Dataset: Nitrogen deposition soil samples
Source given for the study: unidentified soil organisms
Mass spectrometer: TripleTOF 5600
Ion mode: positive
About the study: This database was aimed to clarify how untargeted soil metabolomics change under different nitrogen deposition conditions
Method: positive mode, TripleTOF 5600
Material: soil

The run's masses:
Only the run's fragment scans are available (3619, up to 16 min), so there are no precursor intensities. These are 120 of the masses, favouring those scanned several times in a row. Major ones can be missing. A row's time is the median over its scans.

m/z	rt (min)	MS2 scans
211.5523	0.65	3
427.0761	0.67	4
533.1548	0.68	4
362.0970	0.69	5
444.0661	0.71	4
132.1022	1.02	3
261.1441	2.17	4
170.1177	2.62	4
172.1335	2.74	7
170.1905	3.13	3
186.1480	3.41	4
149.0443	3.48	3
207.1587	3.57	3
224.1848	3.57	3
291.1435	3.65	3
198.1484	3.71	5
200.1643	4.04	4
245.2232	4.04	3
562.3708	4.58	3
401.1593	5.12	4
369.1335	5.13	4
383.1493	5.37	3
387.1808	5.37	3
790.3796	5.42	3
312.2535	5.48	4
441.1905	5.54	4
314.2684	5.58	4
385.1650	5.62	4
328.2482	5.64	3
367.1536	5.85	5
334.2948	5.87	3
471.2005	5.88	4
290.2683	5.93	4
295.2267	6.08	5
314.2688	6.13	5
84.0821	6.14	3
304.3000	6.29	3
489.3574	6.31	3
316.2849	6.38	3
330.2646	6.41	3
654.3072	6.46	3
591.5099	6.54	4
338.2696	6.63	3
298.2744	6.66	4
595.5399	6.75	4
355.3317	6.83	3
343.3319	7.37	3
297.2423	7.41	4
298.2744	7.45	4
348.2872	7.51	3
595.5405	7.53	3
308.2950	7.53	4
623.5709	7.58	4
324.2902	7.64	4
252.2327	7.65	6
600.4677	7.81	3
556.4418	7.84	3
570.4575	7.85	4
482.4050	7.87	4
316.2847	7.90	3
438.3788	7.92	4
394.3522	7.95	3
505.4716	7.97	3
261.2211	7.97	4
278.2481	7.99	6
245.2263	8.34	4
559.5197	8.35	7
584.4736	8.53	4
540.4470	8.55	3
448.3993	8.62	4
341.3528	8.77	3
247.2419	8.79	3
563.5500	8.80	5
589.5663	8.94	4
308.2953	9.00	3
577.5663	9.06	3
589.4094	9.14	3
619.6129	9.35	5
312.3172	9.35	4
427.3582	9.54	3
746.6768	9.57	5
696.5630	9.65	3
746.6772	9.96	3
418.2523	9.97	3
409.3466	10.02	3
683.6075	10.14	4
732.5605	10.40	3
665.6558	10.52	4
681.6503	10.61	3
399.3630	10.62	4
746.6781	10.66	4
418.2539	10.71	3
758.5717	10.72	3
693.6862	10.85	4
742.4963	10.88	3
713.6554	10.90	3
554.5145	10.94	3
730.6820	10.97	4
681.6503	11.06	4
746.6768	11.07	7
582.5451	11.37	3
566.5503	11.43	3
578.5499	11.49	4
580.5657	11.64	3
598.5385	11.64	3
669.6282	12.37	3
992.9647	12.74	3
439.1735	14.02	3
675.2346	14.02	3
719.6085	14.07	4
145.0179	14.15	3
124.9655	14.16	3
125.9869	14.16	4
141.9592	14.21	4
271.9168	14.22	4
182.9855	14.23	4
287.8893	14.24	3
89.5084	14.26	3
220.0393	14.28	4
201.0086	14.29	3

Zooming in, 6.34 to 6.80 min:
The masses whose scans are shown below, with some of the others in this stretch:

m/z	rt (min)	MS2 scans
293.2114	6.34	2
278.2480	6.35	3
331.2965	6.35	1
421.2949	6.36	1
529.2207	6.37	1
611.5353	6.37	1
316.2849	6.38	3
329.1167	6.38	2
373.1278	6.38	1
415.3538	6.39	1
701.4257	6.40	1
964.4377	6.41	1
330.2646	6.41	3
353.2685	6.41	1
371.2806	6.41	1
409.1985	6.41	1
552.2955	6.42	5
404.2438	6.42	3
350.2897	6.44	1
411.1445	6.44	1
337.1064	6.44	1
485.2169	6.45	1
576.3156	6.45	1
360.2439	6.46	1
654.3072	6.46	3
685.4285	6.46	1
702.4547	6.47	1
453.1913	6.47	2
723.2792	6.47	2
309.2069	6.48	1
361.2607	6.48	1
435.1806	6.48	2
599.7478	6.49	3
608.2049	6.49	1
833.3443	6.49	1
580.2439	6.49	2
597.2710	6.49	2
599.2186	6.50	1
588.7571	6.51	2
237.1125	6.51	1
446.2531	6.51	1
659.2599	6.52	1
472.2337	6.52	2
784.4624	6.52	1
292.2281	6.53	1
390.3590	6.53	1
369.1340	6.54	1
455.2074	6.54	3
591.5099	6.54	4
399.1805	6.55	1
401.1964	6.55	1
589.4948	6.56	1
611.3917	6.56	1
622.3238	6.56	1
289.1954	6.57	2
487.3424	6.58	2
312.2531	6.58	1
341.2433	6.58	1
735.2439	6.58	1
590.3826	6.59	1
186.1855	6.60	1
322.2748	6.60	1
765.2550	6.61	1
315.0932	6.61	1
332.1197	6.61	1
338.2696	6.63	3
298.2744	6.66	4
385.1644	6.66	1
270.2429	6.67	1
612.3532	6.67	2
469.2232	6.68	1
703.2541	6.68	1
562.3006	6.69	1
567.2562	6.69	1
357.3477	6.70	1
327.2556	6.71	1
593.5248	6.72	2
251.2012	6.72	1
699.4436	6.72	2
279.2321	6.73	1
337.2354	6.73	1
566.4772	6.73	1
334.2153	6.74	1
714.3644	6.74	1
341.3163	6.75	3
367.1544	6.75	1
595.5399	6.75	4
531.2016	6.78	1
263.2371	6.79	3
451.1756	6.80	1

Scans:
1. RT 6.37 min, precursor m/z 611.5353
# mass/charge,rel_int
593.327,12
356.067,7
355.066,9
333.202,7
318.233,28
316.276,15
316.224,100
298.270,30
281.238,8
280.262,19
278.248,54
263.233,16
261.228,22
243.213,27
Tentative composition C36H71N2O5+.

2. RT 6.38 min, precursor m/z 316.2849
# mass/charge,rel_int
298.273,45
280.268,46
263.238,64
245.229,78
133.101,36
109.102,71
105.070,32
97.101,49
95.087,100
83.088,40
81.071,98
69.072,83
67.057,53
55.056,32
Composition C18H38NO3+; not identified further. A better scan would help confirm this.

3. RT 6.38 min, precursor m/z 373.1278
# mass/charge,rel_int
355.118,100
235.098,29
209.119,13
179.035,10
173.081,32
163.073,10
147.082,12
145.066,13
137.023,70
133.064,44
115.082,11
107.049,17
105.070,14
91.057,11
Mass differences fit H2O to 355.118. Small ions: 105.070 C8H9+. No confident formula. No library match.

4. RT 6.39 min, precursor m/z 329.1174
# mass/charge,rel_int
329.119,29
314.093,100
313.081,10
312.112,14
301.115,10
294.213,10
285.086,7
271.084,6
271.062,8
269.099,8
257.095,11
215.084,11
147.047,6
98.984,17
Tentative composition C22H17O3+.

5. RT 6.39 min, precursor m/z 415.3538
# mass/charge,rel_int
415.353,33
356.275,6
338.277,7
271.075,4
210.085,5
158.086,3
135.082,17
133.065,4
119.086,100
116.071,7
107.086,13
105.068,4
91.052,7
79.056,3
Small ions: 119.086 C9H11+, 116.071 C5H10NO2+, 107.086 C8H11+. Ranked ion formulas (unconfirmed): C23H47N2O4+, score 0.14. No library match.

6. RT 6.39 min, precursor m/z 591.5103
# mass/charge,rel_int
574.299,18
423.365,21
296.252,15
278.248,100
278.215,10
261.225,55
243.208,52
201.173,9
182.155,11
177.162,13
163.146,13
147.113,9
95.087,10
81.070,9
Fragments: 278.248 C18H32NO+, 243.208 C13H27N2O2+, 182.155 C11H20NO+. Tentative composition C36H67N2O4+.

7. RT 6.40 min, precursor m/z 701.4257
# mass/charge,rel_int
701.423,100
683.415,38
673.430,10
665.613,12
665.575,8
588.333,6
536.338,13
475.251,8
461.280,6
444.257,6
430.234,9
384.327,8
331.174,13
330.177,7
Mass differences fit H2O to 683.415, CO to 673.430. No confident formula. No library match.

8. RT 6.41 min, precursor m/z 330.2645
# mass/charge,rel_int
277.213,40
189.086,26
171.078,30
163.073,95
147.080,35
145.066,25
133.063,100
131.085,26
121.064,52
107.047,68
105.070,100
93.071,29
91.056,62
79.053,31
Small ions: 105.070 C8H9+, 93.071 C7H9+. No confident formula. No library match.

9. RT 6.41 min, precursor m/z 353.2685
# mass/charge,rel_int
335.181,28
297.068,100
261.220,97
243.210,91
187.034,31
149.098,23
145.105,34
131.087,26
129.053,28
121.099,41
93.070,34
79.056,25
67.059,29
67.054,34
Assigned product ions: 261.220 C18H29O+, 243.210 C18H27+, 93.070 C7H9+, 67.054 C5H7+. Composition C21H37O4+; not identified further.

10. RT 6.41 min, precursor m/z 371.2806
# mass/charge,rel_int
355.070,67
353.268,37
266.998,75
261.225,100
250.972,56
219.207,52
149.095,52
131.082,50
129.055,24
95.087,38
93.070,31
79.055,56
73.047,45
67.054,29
Tentative composition C21H39O5+. Much of the strong signal is not assigned to this ion.

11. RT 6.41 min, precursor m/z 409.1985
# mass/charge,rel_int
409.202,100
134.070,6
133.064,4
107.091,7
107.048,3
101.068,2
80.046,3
Composition C23H30NaO5+; not identified further. This ion alone may not settle the call.

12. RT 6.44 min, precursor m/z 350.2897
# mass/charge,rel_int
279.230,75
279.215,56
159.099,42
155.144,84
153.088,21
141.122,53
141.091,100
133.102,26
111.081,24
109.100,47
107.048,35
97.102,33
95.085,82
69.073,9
Tentative composition C18H40NO5+. A better scan would help confirm this.
Possible structures for C18H36O5 [M+NH4]+ (probability):
Isophloionolic acid, O=C(O)CCCCCCCC(O)C(O)CCCCCCCCO (0.28)
9,10,13-trihydroxystearic acid, CCCCCC(O)CCC(O)C(O)CCCCCCCC(=O)O (0.03)
something else (0.69)

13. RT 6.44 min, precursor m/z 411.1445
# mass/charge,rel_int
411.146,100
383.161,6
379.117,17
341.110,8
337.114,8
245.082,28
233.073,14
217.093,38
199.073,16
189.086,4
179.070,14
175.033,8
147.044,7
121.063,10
Mass differences fit CH4O to 379.117. No confident formula. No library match.

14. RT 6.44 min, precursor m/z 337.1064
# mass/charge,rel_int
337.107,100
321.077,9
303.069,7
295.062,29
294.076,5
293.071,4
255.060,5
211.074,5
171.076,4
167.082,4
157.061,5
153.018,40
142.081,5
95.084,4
C20H17O5+; most likely C20H16O5 as [M+H]+. No structure assigned. Class: Isoflavonoids.
Possible structures for C20H16O5 [M+H]+ (probability):
isoderrone, CC1(C)C=Cc2cc(-c3coc4cc(O)cc(O)c4c3=O)ccc2O1 (0.13)
something else (0.87)

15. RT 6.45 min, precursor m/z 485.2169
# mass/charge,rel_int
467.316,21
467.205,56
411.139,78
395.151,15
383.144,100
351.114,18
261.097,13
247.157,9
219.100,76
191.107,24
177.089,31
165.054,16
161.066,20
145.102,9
Mass differences fit H2O to 467.205. Tentative composition C27H33O8+. A better scan would help confirm this.

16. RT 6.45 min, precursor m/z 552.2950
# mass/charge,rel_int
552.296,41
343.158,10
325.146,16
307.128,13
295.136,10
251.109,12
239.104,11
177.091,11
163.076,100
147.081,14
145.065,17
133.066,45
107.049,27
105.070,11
Tentative composition C32H42NO7+.

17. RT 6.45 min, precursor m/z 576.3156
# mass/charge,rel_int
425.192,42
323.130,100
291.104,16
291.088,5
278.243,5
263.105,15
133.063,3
Tentative composition C31H46NO9+. Much of the strong signal is not assigned to this ion.

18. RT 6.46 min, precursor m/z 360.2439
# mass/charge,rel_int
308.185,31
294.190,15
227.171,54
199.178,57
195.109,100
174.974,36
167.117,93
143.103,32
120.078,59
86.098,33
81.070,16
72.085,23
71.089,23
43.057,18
Small ions: 81.070 C6H9+. No confident formula. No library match.

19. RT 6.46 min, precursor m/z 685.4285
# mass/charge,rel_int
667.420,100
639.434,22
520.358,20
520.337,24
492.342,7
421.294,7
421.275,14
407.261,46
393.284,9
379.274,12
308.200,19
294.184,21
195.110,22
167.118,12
Mass differences fit H2O to 667.420. No confident formula. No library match.

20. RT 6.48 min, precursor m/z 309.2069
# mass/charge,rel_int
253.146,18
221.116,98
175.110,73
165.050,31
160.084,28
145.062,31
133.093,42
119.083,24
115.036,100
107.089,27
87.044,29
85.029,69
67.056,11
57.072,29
Tentative composition C18H29O4+. This spectrum alone may not be enough to confirm it. Much of the strong signal is not assigned to this ion.

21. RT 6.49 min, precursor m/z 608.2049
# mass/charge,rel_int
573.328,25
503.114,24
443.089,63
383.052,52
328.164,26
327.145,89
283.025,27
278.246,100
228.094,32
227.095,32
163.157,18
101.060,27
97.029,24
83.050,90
Small ions: 163.157 C6H19N4O+, 97.029 C5H5O2+. No confident formula. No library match.

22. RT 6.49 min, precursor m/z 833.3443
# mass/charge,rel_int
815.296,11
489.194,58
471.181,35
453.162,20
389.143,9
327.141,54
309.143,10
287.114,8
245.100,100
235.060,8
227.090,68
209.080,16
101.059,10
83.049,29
Tentative composition C38H57O20+.

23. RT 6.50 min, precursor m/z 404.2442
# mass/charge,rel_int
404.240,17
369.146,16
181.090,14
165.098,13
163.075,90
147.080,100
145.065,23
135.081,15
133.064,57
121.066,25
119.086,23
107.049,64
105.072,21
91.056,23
C23H34NO5+; most likely C23H33NO5 as [M+H]+. No structure assigned.

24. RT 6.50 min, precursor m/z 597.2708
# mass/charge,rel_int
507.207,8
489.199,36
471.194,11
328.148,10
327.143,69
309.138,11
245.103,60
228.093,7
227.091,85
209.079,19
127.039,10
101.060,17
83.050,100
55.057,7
Small ions: 83.050 C5H7O+. No confident formula. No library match.

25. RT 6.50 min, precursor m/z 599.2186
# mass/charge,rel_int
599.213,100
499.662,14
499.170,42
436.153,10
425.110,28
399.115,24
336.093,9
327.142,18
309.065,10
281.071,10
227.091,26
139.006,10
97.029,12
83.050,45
Small ions: 83.050 C5H7O+. No confident formula. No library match.

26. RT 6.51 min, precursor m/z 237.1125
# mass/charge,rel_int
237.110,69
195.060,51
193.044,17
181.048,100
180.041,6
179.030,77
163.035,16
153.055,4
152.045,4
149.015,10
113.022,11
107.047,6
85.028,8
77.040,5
Small ions: 85.028 C4H5O2+, 77.040 C6H5+. No confident formula. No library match.

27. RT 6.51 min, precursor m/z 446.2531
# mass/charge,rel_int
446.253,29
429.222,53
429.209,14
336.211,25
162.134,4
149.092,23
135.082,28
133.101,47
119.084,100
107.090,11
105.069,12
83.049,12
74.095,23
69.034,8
Small ions: 149.092 C5H13N2O3+, 133.101 C10H13+. No confident formula. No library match.

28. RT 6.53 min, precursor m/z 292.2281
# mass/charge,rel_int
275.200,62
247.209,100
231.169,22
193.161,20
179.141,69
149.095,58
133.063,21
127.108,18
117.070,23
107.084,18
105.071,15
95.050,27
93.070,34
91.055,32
Small ions: 117.070 C9H9+, 105.071 C8H9+, 93.070 C7H9+, 91.055 C7H7+. Commonly read as 91.055 (benzyl or tropylium), though other structures fit. No confident formula. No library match.

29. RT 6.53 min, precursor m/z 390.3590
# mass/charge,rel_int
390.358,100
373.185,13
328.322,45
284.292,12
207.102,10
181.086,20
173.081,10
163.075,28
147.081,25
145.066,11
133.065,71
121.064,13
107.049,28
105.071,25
Tentative composition C22H48NO4+.

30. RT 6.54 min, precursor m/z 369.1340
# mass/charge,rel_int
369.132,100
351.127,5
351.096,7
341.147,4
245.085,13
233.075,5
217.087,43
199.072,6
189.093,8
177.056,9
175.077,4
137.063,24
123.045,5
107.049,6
Tentative composition C21H21O6+. A better scan would help confirm this.

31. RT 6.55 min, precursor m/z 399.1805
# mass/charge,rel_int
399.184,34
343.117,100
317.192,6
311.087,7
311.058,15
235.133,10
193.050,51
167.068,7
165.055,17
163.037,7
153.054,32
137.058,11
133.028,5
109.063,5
Mass differences fit C4H8 to 343.117. Fragments: 343.117 C19H19O6+, 193.050 C10H9O4+. C23H27O6+; most likely C23H26O6 as [M+H]+. No structure assigned.

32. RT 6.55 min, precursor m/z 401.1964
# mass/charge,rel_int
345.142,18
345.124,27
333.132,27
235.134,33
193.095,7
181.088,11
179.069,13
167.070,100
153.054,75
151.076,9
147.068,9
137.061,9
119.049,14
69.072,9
C23H29O6+; most likely C23H28O6 as [M+H]+. No structure assigned.

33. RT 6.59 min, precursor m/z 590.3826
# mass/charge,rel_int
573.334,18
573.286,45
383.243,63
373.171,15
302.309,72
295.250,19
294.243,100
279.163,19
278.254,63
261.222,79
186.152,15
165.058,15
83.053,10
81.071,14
Tentative composition C30H57NO8P+.
Possible structures for C30H56NO8P [M+H]+ (probability):
CCCC=CCC=CCCCCCCCC(=O)NCCOP(=O)(O)OCC(O)COC(=O)CCCCCCCC (0.36)
something else (0.64)

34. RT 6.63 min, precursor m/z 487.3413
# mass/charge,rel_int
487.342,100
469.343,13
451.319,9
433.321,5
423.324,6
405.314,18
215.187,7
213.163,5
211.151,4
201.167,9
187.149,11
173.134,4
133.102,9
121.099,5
Mass differences fit 2 H2O to 451.319, CH2O2 + H2O to 423.324. Composition C30H47O5+; not identified further.

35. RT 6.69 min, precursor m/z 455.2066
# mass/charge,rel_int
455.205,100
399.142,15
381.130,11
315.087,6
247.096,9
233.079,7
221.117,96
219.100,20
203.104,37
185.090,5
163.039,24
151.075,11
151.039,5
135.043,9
Assigned ions: 221.117 C13H17O3+, 163.039 C9H7O3+. C26H31O7+; most likely C26H30O7 as [M+H]+. No structure assigned. Class: Isoflavonoids.

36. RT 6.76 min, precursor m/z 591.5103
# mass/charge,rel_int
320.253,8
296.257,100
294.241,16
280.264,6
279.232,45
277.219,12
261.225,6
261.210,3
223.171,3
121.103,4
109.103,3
Tentative composition C36H67N2O4+. This ion alone may not settle the call.

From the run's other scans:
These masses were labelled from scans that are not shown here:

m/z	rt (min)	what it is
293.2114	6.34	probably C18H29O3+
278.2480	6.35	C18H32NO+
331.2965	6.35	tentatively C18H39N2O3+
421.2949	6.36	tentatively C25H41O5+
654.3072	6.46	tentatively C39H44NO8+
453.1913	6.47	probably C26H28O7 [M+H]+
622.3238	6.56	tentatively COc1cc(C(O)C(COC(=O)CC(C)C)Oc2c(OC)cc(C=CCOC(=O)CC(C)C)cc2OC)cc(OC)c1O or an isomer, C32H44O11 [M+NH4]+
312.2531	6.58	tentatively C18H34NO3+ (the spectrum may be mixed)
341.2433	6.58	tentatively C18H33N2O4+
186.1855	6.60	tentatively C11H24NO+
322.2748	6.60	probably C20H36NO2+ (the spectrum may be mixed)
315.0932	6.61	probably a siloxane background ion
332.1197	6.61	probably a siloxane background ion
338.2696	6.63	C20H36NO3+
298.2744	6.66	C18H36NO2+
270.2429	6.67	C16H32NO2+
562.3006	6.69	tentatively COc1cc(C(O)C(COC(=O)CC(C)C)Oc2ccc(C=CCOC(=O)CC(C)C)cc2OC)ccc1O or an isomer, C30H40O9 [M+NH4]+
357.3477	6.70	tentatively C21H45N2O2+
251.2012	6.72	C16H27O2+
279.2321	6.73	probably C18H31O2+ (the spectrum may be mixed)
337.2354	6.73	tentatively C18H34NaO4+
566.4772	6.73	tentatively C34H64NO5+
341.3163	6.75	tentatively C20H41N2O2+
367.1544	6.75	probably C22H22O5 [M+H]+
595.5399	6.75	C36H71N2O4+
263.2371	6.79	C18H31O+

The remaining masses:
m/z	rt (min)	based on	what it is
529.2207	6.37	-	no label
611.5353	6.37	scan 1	tentatively C36H71N2O5+
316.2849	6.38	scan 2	probably C18H38NO3+
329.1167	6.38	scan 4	tentatively C22H17O3+
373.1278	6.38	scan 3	no label
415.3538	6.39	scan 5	no label
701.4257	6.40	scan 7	no label
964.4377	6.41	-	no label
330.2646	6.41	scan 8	no label
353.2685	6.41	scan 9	probably C21H37O4+
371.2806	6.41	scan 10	tentatively C21H39O5+ (the spectrum may be mixed)
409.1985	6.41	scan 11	probably C23H30NaO5+
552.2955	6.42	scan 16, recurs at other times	tentatively C32H42NO7+ (perhaps background, or a peak's tail)
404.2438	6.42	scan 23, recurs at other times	probably C23H33NO5 [M+H]+ (perhaps background, or a peak's tail)
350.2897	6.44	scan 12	tentatively C18H40NO5+
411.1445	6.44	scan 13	no label
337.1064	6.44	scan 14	probably C20H16O5 [M+H]+
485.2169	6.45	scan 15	tentatively C27H33O8+
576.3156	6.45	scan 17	tentatively C31H46NO9+ (the spectrum may be mixed)
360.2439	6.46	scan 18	no label
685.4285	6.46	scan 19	no label
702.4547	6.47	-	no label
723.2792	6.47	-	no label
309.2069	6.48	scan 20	tentatively C18H29O4+ (the spectrum may be mixed)
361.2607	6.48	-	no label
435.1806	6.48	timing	probably [M+H-H2O]+ of the molecule that gives 453.1913 (C26H28O7)
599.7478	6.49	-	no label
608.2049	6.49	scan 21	no label
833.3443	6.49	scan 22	tentatively C38H57O20+
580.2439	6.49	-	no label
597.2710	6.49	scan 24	no label
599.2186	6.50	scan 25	no label
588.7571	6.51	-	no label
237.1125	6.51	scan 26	no label
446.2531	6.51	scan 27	no label
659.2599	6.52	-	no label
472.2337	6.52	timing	probably [M+NH4]+ of the molecule that gives 455.2074 (C26H30O7)
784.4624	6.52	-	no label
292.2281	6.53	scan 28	no label
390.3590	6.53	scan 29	tentatively C22H48NO4+
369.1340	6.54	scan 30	tentatively C21H21O6+
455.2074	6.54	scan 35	probably C26H30O7 [M+H]+
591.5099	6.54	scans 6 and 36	tentatively C36H67N2O4+
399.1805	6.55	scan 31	probably C23H26O6 [M+H]+
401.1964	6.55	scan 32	probably C23H28O6 [M+H]+
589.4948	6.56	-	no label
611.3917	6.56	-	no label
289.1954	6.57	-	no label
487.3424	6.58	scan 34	probably C30H47O5+
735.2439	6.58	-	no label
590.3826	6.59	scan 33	tentatively C30H57NO8P+
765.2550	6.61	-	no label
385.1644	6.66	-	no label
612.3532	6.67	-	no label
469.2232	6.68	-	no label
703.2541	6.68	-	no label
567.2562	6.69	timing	probably [M+Na]+ of the molecule that gives 562.3006 (C30H40O9)
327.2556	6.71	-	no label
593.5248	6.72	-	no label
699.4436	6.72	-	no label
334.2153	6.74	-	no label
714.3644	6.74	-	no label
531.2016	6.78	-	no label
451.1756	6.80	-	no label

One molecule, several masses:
- At 6.47 min, 2 masses probably come from one molecule, C26H28O7: 453.1913 [M+H]+ and 435.1806 [M+H-H2O]+.
- At 6.54 min, 2 masses probably come from one molecule, C26H30O7: 455.2074 [M+H]+ and 472.2337 [M+NH4]+.
- At 6.69 min, 2 masses probably come from one molecule, tentatively COc1cc(C(O)C(COC(=O)CC(C)C)Oc2ccc(C=CCOC(=O)CC(C)C)cc2OC)ccc1O or an isomer (C30H40O9): 562.3006 [M+NH4]+ and 567.2562 [M+Na]+.